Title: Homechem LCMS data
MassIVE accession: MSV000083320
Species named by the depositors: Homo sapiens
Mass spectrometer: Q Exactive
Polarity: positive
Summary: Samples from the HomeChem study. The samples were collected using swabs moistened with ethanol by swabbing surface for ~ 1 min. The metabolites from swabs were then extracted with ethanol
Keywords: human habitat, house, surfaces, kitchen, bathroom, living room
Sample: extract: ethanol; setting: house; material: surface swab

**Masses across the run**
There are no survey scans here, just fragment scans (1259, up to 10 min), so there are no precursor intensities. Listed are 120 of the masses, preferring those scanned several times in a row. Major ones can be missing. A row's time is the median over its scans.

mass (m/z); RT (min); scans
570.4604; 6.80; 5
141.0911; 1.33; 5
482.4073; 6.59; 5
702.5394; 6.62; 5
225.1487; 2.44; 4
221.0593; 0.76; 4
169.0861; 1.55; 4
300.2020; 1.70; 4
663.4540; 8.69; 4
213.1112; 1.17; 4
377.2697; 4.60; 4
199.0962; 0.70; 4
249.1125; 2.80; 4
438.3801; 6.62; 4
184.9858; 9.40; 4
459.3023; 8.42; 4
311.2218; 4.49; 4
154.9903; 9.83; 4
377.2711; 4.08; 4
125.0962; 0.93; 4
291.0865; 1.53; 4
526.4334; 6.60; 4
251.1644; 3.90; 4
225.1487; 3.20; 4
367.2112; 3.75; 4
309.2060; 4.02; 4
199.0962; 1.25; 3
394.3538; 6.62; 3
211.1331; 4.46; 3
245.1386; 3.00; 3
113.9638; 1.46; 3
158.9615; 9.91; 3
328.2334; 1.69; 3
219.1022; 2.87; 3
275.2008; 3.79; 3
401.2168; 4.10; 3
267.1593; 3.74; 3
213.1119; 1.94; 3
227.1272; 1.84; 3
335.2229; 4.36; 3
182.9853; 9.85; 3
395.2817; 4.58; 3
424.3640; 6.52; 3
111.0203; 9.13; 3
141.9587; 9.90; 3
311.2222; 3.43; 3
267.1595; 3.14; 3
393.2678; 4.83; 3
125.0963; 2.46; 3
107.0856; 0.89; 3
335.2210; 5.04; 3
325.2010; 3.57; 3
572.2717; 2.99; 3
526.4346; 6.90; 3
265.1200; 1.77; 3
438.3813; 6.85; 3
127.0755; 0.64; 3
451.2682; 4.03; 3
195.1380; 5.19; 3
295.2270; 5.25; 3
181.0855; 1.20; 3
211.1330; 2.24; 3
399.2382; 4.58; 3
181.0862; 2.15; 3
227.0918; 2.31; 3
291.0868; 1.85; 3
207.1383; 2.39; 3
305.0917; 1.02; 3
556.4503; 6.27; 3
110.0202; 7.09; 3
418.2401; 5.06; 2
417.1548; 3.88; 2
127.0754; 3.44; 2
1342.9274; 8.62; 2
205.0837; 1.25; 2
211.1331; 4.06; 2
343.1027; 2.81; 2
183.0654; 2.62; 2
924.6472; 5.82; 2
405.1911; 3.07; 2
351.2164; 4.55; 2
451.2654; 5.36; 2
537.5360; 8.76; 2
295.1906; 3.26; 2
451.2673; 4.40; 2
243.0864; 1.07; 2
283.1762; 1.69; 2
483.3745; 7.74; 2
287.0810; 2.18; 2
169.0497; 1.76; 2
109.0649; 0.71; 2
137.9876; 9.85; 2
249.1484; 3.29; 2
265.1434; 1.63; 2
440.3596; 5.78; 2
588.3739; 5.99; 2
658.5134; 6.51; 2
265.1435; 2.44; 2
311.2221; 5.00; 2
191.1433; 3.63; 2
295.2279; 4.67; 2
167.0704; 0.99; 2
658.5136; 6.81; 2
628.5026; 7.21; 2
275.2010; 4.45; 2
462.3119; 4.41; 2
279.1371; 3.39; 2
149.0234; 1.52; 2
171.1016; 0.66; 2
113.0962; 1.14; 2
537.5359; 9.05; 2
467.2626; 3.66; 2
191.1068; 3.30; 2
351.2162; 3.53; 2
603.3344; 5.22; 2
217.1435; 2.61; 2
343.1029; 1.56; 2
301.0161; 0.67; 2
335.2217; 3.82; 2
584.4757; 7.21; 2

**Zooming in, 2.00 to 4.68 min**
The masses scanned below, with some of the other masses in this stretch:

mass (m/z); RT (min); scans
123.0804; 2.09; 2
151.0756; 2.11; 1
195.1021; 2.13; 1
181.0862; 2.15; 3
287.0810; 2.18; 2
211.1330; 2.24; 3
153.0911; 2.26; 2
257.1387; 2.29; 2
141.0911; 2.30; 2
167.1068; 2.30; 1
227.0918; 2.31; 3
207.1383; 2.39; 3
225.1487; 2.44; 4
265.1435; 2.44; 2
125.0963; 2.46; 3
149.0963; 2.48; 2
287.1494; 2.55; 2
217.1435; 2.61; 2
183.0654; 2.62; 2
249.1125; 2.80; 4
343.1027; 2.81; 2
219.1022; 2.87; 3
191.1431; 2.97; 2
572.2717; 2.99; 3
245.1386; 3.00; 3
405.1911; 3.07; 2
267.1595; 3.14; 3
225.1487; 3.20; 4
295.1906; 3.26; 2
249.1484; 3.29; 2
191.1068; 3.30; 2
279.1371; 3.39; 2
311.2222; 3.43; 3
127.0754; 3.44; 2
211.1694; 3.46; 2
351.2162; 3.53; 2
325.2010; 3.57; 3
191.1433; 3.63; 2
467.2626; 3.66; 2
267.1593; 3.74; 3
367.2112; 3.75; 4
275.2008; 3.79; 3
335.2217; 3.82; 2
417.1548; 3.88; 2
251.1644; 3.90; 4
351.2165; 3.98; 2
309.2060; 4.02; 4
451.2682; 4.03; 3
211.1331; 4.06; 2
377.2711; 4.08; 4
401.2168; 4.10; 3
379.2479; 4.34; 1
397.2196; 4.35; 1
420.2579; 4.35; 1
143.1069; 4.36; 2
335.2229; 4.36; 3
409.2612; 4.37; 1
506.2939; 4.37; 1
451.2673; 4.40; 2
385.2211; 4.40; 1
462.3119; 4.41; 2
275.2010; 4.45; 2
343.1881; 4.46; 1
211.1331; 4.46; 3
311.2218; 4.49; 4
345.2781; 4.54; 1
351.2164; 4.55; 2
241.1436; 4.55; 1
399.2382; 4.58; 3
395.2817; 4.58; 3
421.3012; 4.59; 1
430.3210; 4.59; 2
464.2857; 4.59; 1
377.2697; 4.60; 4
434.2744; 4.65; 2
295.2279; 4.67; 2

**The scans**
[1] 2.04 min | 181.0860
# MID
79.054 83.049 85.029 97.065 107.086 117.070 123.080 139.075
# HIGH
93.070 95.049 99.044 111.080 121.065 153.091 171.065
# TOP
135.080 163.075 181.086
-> Ion formula C10H13O3+; adduct and structure open. Confidence 1.00.
Assigned peaks:
  181.086 C10H13O3+ (precursor)
  163.075 C10H11O2+ (loss of H2O)
  153.091 C9H13O2+ (loss of CO)
  139.075 C8H11O2+ (loss of C2H2O)
  135.080 C9H11O+ (loss of CH2O2)
  123.080 C8H11O+ (loss of C2H2O2)
  121.065 C8H9O+ (loss of C2H4O2)
  117.070 C9H9+ (loss of CH2O2 + H2O)
  111.080 C7H11O+ (loss of C3H2O2)
  107.086 C8H11+ (loss of C2H2O3)
  99.044 C5H7O2+ (loss of C5H6O)
  97.065 C6H9O+ (loss of C4H4O2)
  95.049 C6H7O+ (loss of C4H6O2)
  93.070 C7H9+ (loss of C3H4O3)
  85.029 C4H5O2+ (loss of C6H8O)
  83.049 C5H7O+ (loss of C5H6O2)
  79.054 C6H7+

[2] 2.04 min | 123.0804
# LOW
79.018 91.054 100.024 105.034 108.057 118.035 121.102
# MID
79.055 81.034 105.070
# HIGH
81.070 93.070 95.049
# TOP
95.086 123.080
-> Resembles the [M+H-H2O]+ spectrum of Geranic acid (CC(C)=CCCC(C)=CC(=O)O, m/z 151.1117); the precursor differs by -C2H4. 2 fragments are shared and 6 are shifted. Ion formula C8H11O+. The formula is firmer than the structure.
Assigned peaks:
  123.080 C8H11O+ (precursor)
  105.070 C8H9+ (loss of H2O)
  95.086 C7H11+ (loss of CO)
  95.049 C6H7O+ (loss of C2H4)
  93.070 C7H9+ (loss of CH2O)
  91.054 C7H7+ (loss of CH4O)
  81.070 C6H9+ (loss of C2H2O)
  81.034 C5H5O+ (loss of C3H6)
  79.055 C6H7+ (loss of C2H4O)

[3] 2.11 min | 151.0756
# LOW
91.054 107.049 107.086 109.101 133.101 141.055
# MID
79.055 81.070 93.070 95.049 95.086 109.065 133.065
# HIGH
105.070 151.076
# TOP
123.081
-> Ion formula C9H11O2+; adduct and structure open. May be an in-source fragment. Confidence 1.00.
Assigned peaks:
  151.076 C9H11O2+ (precursor)
  133.065 C9H9O+ (loss of H2O)
  123.081 C8H11O+ (loss of CO)
  109.065 C7H9O+ (loss of C2H2O)
  105.070 C8H9+ (loss of CH2O2)
  95.086 C7H11+ (loss of C2O2)
  95.049 C6H7O+ (loss of C3H4O)
  93.070 C7H9+ (loss of C2H2O2)
  81.070 C6H9+ (loss of C3H2O2)
  79.055 C6H7+ (loss of C3H4O2)

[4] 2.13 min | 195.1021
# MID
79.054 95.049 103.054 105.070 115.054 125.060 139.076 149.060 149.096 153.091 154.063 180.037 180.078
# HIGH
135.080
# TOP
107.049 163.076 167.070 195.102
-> Ion formula C11H15O3+; adduct and structure open. Confidence 1.00.
Assigned peaks:
  195.102 C11H15O3+ (precursor)
  180.078 C10H12O3+•
  167.070 C9H11O3+ (loss of C2H4)
  163.076 C10H11O2+ (loss of CH4O)
  153.091 C9H13O2+ (loss of C2H2O)
  149.096 C10H13O+ (loss of CH2O2)
  149.060 C9H9O2+ (loss of C2H6O)
  139.076 C8H11O2+ (loss of C3H4O)
  135.080 C9H11O+ (loss of C2H4O2)
  125.060 C7H9O2+ (loss of C4H6O)
  115.054 C9H7+
  107.049 C7H7O+ (loss of C4H8O2)
  105.070 C8H9+ (loss of C3H6O3)
  103.054 C8H7+ (loss of C3H8O3)
  95.049 C6H7O+
  79.054 C6H7+

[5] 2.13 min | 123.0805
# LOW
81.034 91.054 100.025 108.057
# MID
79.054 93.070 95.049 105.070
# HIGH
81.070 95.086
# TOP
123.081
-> Ion formula C8H11O+; adduct and structure open. Confidence 1.00.
Assigned peaks:
  123.081 C8H11O+ (precursor)
  105.070 C8H9+ (loss of H2O)
  95.086 C7H11+ (loss of CO)
  95.049 C6H7O+ (loss of C2H4)
  93.070 C7H9+ (loss of CH2O)
  81.070 C6H9+ (loss of C2H2O)
  81.034 C5H5O+ (loss of C3H6)
  79.054 C6H7+ (loss of C2H4O)

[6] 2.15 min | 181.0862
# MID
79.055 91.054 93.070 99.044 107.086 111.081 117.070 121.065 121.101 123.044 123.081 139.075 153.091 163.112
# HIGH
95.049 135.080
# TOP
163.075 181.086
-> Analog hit: 3,4-dihydroxyphenylglycol | OCC(O)c1ccc(O)c(O)c1 | [M+H-H2O]+ | delta +28.0313 | +C2H4. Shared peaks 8, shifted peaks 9. Ion formula C10H13O3+. The formula is firmer than the structure.
Assigned peaks:
  181.086 C10H13O3+ (precursor)
  163.075 C10H11O2+ (loss of H2O)
  153.091 C9H13O2+ (loss of CO)
  139.075 C8H11O2+ (loss of C2H2O)
  135.080 C9H11O+ (loss of CH2O2)
  123.081 C8H11O+ (loss of C2H2O2)
  123.044 C7H7O2+ (loss of C3H6O)
  121.065 C8H9O+ (loss of C2H4O2)
  111.081 C7H11O+ (loss of C3H2O2)
  107.086 C8H11+ (loss of C2H2O3)
  95.049 C6H7O+ (loss of C4H6O2)
  93.070 C7H9+ (loss of C3H4O3)
  79.055 C6H7+

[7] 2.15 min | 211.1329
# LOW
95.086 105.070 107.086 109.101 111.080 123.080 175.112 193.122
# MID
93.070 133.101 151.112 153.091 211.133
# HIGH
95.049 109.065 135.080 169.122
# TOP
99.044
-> Ion formula C12H19O3+; adduct and structure open. Confidence 1.00.
Assigned peaks:
  211.133 C12H19O3+ (precursor)
  169.122 C10H17O2+ (loss of C2H2O)
  153.091 C9H13O2+ (loss of C3H6O)
  151.112 C10H15O+ (loss of C2H4O2)
  135.080 C9H11O+ (loss of C3H8O2)
  133.101 C10H13+ (loss of C2H6O3)
  109.065 C7H9O+
  99.044 C5H7O2+
  95.049 C6H7O+
  93.070 C7H9+

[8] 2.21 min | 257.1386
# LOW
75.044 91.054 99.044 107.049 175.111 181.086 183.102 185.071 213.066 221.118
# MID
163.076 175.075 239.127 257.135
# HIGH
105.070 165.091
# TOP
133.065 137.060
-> Ion formula C13H21O5+; adduct and structure open. Confidence 1.00.
Assigned peaks:
  175.075 C11H11O2+
  165.091 C10H13O2+ (loss of C3H8O3)
  163.076 C10H11O2+
  137.060 C8H9O2+
  133.065 C9H9O+
  105.070 C8H9+

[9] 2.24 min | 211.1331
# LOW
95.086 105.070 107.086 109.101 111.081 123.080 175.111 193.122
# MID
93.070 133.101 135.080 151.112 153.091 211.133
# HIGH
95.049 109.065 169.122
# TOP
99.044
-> Ion formula C12H19O3+; adduct and structure open. Confidence 1.00.
Assigned peaks:
  211.133 C12H19O3+ (precursor)
  169.122 C10H17O2+ (loss of C2H2O)
  153.091 C9H13O2+ (loss of C3H6O)
  151.112 C10H15O+ (loss of C2H4O2)
  135.080 C9H11O+ (loss of C3H8O2)
  133.101 C10H13+ (loss of C2H6O3)
  109.065 C7H9O+
  99.044 C5H7O2+
  95.049 C6H7O+
  93.070 C7H9+

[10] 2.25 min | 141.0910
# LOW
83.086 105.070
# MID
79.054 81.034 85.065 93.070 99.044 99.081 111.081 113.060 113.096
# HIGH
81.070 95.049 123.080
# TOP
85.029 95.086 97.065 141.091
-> Ion formula C8H13O2+; adduct and structure open. Confidence 1.00.
Assigned peaks:
  141.091 C8H13O2+ (precursor)
  123.080 C8H11O+ (loss of H2O)
  113.096 C7H13O+ (loss of CO)
  113.060 C6H9O2+ (loss of C2H4)
  111.081 C7H11O+ (loss of CH2O)
  99.081 C6H11O+ (loss of C2H2O)
  99.044 C5H7O2+ (loss of C3H6)
  97.065 C6H9O+ (loss of C2H4O)
  95.086 C7H11+ (loss of CH2O2)
  95.049 C6H7O+ (loss of C2H6O)
  93.070 C7H9+ (loss of CH4O2)
  85.065 C5H9O+ (loss of C3H4O)
  85.029 C4H5O2+ (loss of C4H8)
  81.070 C6H9+ (loss of C2H4O2)
  81.034 C5H5O+ (loss of C3H8O)
  79.054 C6H7+ (loss of C2H6O2)
Possible structures (probability):
  3-(oxan-2-yl)propanoic acid, O=C(O)CCC1CCCCO1 as [M+H-H2O]+ 0.22
  Dimedone, CC1(C)CC(=O)CC(=O)C1 as [M+H]+ 0.10
  5-(1-hydroxy-2-methylpropyl)oxolan-2-one, CC(C)C(O)C1CCC(=O)O1 as [M+H-H2O]+ 0.06
  something else 0.62

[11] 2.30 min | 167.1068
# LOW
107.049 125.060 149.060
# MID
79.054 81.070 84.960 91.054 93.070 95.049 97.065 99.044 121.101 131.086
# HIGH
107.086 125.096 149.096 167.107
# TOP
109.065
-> Ion formula C10H15O2+; adduct and structure open. Confidence 1.00.
Assigned peaks:
  167.107 C10H15O2+ (precursor)
  149.096 C10H13O+ (loss of H2O)
  131.086 C10H11+ (loss of 2 H2O)
  125.096 C8H13O+ (loss of C2H2O)
  121.101 C9H13+ (loss of CH2O2)
  109.065 C7H9O+ (loss of C3H6O)
  107.086 C8H11+ (loss of C2H4O2)
  99.044 C5H7O2+ (loss of C5H8)
  97.065 C6H9O+ (loss of C4H6O)
  95.049 C6H7O+ (loss of C4H8O)
  93.070 C7H9+ (loss of C3H6O2)
  91.054 C7H7+ (loss of C3H8O2)
  81.070 C6H9+ (loss of C4H6O2)
  79.054 C6H7+ (loss of C4H8O2)

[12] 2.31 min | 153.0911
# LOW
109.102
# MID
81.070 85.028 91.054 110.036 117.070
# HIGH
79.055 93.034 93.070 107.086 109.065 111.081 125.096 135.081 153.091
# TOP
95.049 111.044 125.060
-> Ion formula C9H13O2+; adduct and structure open. Confidence 1.00.
Assigned peaks:
  153.091 C9H13O2+ (precursor)
  135.081 C9H11O+ (loss of H2O)
  125.096 C8H13O+ (loss of CO)
  125.060 C7H9O2+ (loss of C2H4)
  117.070 C9H9+ (loss of 2 H2O)
  111.081 C7H11O+ (loss of C2H2O)
  111.044 C6H7O2+ (loss of C3H6)
  109.065 C7H9O+ (loss of C2H4O)
  107.086 C8H11+ (loss of CH2O2)
  95.049 C6H7O+ (loss of C3H6O)
  93.070 C7H9+ (loss of C2H4O2)
  93.034 C6H5O+ (loss of C3H8O)
  91.054 C7H7+ (loss of C2H6O2)
  85.028 C4H5O2+ (loss of C5H8)
  81.070 C6H9+ (loss of C3H4O2)
  79.055 C6H7+ (loss of C3H6O2)

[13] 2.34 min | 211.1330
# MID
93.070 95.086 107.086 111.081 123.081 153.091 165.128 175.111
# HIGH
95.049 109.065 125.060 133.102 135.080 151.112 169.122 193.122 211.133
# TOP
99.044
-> Ion formula C12H19O3+; adduct and structure open. Confidence 1.00.
Assigned peaks:
  211.133 C12H19O3+ (precursor)
  193.122 C12H17O2+ (loss of H2O)
  175.111 C12H15O+ (loss of 2 H2O)
  169.122 C10H17O2+ (loss of C2H2O)
  165.128 C11H17O+ (loss of CH2O2)
  153.091 C9H13O2+ (loss of C3H6O)
  151.112 C10H15O+ (loss of C2H4O2)
  135.080 C9H11O+ (loss of C3H8O2)
  133.102 C10H13+ (loss of C2H6O3)
  125.060 C7H9O2+ (loss of C5H10O)
  123.081 C8H11O+ (loss of C4H8O2)
  111.081 C7H11O+
  109.065 C7H9O+
  107.086 C8H11+
  99.044 C5H7O2+
  95.086 C7H11+
  95.049 C6H7O+
  93.070 C7H9+

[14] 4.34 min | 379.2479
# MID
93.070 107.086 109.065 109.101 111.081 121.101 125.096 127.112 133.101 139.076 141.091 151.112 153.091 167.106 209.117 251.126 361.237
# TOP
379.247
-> C22H35O5+; most likely C22H34O5 as [M+H]+. No structure assigned. Confidence 0.80.
Assigned peaks:
  379.247 C22H35O5+ (precursor)
  361.237 C22H33O4+ (loss of H2O)
  209.117 C12H17O3+
  167.106 C10H15O2+
  153.091 C9H13O2+
  151.112 C10H15O+
  141.091 C8H13O2+
  139.076 C8H11O2+
  133.101 C10H13+
  127.112 C8H15O+
  125.096 C8H13O+
  121.101 C9H13+
  111.081 C7H11O+
  109.101 C8H13+
  109.065 C7H9O+
  107.086 C8H11+
  93.070 C7H9+

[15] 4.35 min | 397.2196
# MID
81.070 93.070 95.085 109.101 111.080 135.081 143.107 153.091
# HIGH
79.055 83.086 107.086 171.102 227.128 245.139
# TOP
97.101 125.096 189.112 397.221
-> Tentative composition C19H34NaO7+. This ion alone may not settle the call. Confidence 0.63.
Assigned peaks:
  397.221 C19H34NaO7+ (precursor)
  245.139 C12H21O5+
  227.128 C12H19O4+
  189.112 C9H17O4+
  171.102 C9H15O3+
  153.091 C9H13O2+
  143.107 C8H15O2+
  135.081 C9H11O+
  125.096 C8H13O+
  111.080 C7H11O+
  109.101 C8H13+
  107.086 C8H11+
  97.101 C7H13+
  95.085 C7H11+
  93.070 C7H9+
  83.086 C6H11+
  81.070 C6H9+
  79.055 C6H7+

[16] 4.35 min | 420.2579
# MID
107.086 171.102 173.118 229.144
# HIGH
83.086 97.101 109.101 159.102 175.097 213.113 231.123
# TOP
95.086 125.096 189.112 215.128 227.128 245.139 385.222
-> Tentative composition C20H38NO8+.
Assigned peaks:
  385.222 C20H33O7+ (loss of H2O + NH3)
  245.139 C12H21O5+
  231.123 C11H19O5+
  229.144 C12H21O4+
  227.128 C12H19O4+
  215.128 C11H19O4+
  213.113 C11H17O4+
  189.112 C9H17O4+
  175.097 C8H15O4+
  173.118 C9H17O3+
  171.102 C9H15O3+
  159.102 C8H15O3+
  125.096 C8H13O+
  109.101 C8H13+
  107.086 C8H11+
  97.101 C7H13+
  95.086 C7H11+
  83.086 C6H11+

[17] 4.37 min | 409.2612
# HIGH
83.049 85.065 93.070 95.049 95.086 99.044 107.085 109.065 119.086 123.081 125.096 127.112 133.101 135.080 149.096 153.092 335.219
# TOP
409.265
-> Small ions: 153.092 C9H13O2+, 149.096 C10H13O+, 135.080 C9H11O+, 133.101 C10H13+, 127.112 C8H15O+, 125.096 C8H13O+, 123.081 C8H11O+, 119.086 C9H11+, 109.065 C7H9O+, 107.085 C8H11+, 99.044 C5H7O2+, 95.086 C7H11+, 95.049 C6H7O+, 93.070 C7H9+, 85.065 C5H9O+, 83.049 C5H7O+. No confident formula. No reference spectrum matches.

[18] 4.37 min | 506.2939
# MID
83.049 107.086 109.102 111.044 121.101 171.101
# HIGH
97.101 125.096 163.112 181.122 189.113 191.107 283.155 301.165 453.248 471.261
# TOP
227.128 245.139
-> Tentative composition C24H44NO10+. Confidence 0.88.
Assigned peaks:
  471.261 C24H39O9+ (loss of H2O + NH3)
  453.248 C24H37O8+ (loss of 2 H2O + NH3)
  301.165 C15H25O6+
  283.155 C15H23O5+
  245.139 C12H21O5+
  227.128 C12H19O4+
  191.107 C12H15O2+
  189.113 C9H17O4+
  181.122 C11H17O2+
  171.101 C9H15O3+
  163.112 C11H15O+
  125.096 C8H13O+
  121.101 C9H13+
  111.044 C6H7O2+
  109.102 C8H13+
  107.086 C8H11+
  97.101 C7H13+
  83.049 C5H7O+

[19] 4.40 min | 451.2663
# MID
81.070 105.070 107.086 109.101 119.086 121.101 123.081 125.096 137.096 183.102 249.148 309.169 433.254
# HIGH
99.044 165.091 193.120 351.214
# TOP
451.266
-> Small ions: 137.096 C9H13O+, 125.096 C8H13O+, 123.081 C8H11O+, 121.101 C9H13+, 119.086 C9H11+, 109.101 C8H13+, 107.086 C8H11+, 105.070 C8H9+, 99.044 C5H7O2+, 81.070 C6H9+. Tentative formulas, best first: C23H40NaO7+, score 0.23. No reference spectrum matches.

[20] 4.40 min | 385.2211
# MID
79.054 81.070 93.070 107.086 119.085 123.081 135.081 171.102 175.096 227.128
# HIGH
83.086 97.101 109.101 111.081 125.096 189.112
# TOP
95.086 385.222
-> Tentative composition C20H33O7+. This ion alone may not settle the call. Confidence 0.77.
Assigned peaks:
  385.222 C20H33O7+ (precursor)
  227.128 C12H19O4+
  189.112 C9H17O4+
  175.096 C8H15O4+
  171.102 C9H15O3+
  135.081 C9H11O+
  125.096 C8H13O+
  123.081 C8H11O+
  119.085 C9H11+
  111.081 C7H11O+
  109.101 C8H13+
  107.086 C8H11+
  97.101 C7H13+
  95.086 C7H11+
  93.070 C7H9+
  83.086 C6H11+
  81.070 C6H9+
  79.054 C6H7+

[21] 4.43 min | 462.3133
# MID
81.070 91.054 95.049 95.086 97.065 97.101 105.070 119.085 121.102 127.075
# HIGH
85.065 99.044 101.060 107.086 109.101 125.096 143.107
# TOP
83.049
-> Small ions: 143.107 C8H15O2+, 127.075 C7H11O2+, 125.096 C8H13O+, 119.085 C9H11+, 109.101 C8H13+, 107.086 C8H11+, 105.070 C8H9+, 101.060 C5H9O2+, 99.044 C5H7O2+, 97.101 C7H13+, 95.086 C7H11+, 91.054 C7H7+, 85.065 C5H9O+, 83.049 C5H7O+, 81.070 C6H9+. Tentative formulas, best first: C27H45NO3P+, score 0.18. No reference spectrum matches.

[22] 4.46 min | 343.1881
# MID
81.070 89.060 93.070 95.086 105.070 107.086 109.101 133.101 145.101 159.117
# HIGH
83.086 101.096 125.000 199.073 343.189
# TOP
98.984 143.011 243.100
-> [M+H]+ of C14H31O7P; best candidate, uncertain: bis(2-butoxyethyl) 2-hydroxyethyl phosphate, CCCCOCCOP(=O)(OCCO)OCCOCCCC. Confidence 0.60.
Assigned peaks:
  343.189 C14H32O7P+ (precursor)
  243.100 C8H20O6P+
  199.073 C6H16O5P+
  159.117 C12H15+
  145.101 C11H13+
  143.011 C2H8O5P+
  133.101 C10H13+
  125.000 C2H6O4P+
  109.101 C8H13+
  107.086 C8H11+
  105.070 C8H9+
  101.096 C6H13O+
  98.984 H4O4P+
  95.086 C7H11+
  93.070 C7H9+
  89.060 C4H9O2+
  83.086 C6H11+
  81.070 C6H9+
Possible structures for C14H31O7P [M+H]+ (probability):
  bis(2-butoxyethyl) 2-hydroxyethyl phosphate, CCCCOCCOP(=O)(OCCO)OCCOCCCC 0.60
  CCCCOCCOCCOP(=O)(O)OCCOCCCC (in silico) 0.05
  something else 0.35

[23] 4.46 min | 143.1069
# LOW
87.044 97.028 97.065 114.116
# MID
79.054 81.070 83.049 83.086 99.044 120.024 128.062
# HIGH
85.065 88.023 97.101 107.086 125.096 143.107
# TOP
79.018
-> C8H15O2+; most likely C8H14O2 as [M+H]+. No structure assigned.

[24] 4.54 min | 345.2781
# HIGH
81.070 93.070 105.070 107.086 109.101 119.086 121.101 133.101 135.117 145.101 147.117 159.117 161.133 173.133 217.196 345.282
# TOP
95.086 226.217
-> Tentative composition C23H37O2+. Confidence 0.77.
Assigned peaks:
  345.282 C23H37O2+ (precursor)
  217.196 C16H25+
  173.133 C13H17+
  161.133 C12H17+
  159.117 C12H15+
  147.117 C11H15+
  145.101 C11H13+
  135.117 C10H15+
  133.101 C10H13+
  121.101 C9H13+
  119.086 C9H11+
  109.101 C8H13+
  107.086 C8H11+
  105.070 C8H9+
  95.086 C7H11+
  93.070 C7H9+
  81.070 C6H9+

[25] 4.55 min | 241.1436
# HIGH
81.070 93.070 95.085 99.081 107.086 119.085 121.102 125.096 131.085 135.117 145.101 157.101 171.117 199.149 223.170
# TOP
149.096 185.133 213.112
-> Tentative composition C13H21O4+. Confidence 0.81.
Assigned peaks:
  213.112 C11H17O4+ (loss of C2H4)
  157.101 C12H13+
  149.096 C10H13O+ (loss of C3H8O3)
  145.101 C11H13+
  135.117 C10H15+
  131.085 C10H11+
  125.096 C8H13O+
  121.102 C9H13+
  119.085 C9H11+
  107.086 C8H11+
  99.081 C6H11O+
  95.085 C7H11+
  93.070 C7H9+
  81.070 C6H9+

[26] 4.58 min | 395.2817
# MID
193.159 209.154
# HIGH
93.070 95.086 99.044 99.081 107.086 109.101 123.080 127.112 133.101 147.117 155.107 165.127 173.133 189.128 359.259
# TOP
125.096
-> Small ions: 173.133 C13H17+, 165.127 C11H17O+, 155.107 C9H15O2+, 147.117 C11H15+, 133.101 C10H13+, 127.112 C8H15O+, 125.096 C8H13O+, 123.080 C8H11O+, 109.101 C8H13+, 107.086 C8H11+, 99.081 C6H11O+, 99.044 C5H7O2+, 95.086 C7H11+, 93.070 C7H9+. No confident formula. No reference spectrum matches. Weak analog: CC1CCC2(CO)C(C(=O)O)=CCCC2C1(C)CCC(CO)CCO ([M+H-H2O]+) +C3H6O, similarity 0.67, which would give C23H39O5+.

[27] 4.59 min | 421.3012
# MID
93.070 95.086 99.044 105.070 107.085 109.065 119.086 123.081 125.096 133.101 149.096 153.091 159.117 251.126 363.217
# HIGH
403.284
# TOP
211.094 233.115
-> Small ions: 159.117 C12H15+, 149.096 C10H13O+, 133.101 C10H13+, 125.096 C8H13O+, 123.081 C8H11O+, 107.085 C8H11+, 105.070 C8H9+, 95.086 C7H11+. No confident formula. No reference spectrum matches.

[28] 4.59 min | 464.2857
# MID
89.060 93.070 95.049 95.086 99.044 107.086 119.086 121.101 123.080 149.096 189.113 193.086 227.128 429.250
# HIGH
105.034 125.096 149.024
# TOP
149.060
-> Tentative composition C22H42NO9+.
Assigned peaks:
  429.250 C22H37O8+ (loss of H2O + NH3)
  227.128 C12H19O4+
  193.086 C11H13O3+
  189.113 C9H17O4+
  149.096 C10H13O+
  149.060 C9H9O2+
  149.024 C8H5O3+
  125.096 C8H13O+
  123.080 C8H11O+
  121.101 C9H13+
  119.086 C9H11+
  107.086 C8H11+
  105.034 C7H5O+
  99.044 C5H7O2+
  95.086 C7H11+
  95.049 C6H7O+
  93.070 C7H9+
  89.060 C4H9O2+

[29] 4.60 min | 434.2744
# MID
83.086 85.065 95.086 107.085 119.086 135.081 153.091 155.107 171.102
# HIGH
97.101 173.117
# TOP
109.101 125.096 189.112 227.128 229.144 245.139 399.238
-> C21H40NO8+; most likely C21H36O8 as [M+NH4]+. No structure assigned. Confidence 0.98.
Assigned peaks:
  399.238 C21H35O7+ (loss of H2O + NH3)
  245.139 C12H21O5+
  229.144 C12H21O4+
  227.128 C12H19O4+
  189.112 C9H17O4+
  173.117 C9H17O3+
  171.102 C9H15O3+
  155.107 C9H15O2+
  153.091 C9H13O2+
  135.081 C9H11O+
  125.096 C8H13O+
  119.086 C9H11+
  109.101 C8H13+
  107.085 C8H11+
  97.101 C7H13+
  95.086 C7H11+
  85.065 C5H9O+
  83.086 C6H11+

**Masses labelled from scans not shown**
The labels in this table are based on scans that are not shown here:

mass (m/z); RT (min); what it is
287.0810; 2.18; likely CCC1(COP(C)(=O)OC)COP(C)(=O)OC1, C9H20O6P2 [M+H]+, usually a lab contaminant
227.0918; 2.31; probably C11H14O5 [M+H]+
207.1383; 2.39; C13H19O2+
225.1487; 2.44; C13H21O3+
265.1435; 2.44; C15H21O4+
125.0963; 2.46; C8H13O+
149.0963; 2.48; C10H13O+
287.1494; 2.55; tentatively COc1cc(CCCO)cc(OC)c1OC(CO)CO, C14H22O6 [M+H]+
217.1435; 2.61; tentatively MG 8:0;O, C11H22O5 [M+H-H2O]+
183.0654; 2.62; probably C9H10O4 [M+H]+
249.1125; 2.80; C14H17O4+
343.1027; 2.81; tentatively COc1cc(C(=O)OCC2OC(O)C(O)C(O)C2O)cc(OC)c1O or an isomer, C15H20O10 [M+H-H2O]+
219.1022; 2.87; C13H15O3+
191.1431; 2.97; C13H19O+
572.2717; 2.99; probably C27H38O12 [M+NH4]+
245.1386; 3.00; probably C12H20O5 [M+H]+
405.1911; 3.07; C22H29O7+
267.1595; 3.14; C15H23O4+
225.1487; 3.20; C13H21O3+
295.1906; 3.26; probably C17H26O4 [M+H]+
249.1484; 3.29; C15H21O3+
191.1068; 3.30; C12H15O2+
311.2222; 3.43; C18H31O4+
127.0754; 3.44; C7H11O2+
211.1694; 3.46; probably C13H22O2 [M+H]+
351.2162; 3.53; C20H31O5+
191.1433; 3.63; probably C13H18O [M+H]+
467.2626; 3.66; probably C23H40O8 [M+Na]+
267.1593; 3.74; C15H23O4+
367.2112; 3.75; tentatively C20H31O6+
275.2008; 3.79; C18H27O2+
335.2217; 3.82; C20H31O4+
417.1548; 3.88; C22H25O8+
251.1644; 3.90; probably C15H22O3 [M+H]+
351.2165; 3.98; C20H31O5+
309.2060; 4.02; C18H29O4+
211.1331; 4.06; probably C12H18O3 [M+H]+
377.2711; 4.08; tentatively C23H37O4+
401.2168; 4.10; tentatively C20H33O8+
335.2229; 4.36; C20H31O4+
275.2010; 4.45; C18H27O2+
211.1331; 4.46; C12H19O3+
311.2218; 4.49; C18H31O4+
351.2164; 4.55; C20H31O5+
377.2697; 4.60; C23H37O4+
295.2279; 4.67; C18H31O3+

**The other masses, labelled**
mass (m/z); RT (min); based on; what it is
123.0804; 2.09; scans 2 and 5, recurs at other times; C8H11O+ (perhaps background, or a peak's tail)
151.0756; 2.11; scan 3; C9H11O2+
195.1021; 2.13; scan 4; C11H15O3+
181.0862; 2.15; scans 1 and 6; C10H13O3+
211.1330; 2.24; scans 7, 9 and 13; C12H19O3+
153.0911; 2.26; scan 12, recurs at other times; C9H13O2+ (perhaps background, or a peak's tail)
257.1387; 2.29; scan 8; C13H21O5+
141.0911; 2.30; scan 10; C8H13O2+
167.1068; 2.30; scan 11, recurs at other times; C10H15O2+ (perhaps background, or a peak's tail)
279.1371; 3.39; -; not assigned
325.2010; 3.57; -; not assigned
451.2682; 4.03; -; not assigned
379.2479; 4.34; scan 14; probably C22H34O5 [M+H]+
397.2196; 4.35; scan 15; tentatively C19H34NaO7+
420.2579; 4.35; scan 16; tentatively C20H38NO8+
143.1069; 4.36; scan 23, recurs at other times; probably C8H14O2 [M+H]+ (perhaps background, or a peak's tail)
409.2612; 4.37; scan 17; not assigned
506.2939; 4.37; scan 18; tentatively C24H44NO10+
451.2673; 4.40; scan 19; not assigned
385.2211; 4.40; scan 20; tentatively C20H33O7+
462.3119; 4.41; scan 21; not assigned
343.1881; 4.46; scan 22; tentatively bis(2-butoxyethyl) 2-hydroxyethyl phosphate, C14H31O7P [M+H]+, usually a lab contaminant
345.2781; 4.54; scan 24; tentatively C23H37O2+
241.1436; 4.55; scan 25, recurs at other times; tentatively C13H21O4+ (perhaps background, or a peak's tail)
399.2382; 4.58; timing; probably [M+H-H2O]+ of the molecule that gives 434.2744 (C21H36O8)
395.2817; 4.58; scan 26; not assigned
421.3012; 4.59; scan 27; not assigned
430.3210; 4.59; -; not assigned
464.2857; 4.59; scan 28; tentatively C22H42NO9+
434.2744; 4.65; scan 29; probably C21H36O8 [M+NH4]+

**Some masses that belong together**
- At 4.65 min, 2 masses probably come from one molecule, C21H36O8: 434.2744 [M+NH4]+ and 399.2382 [M+H-H2O]+.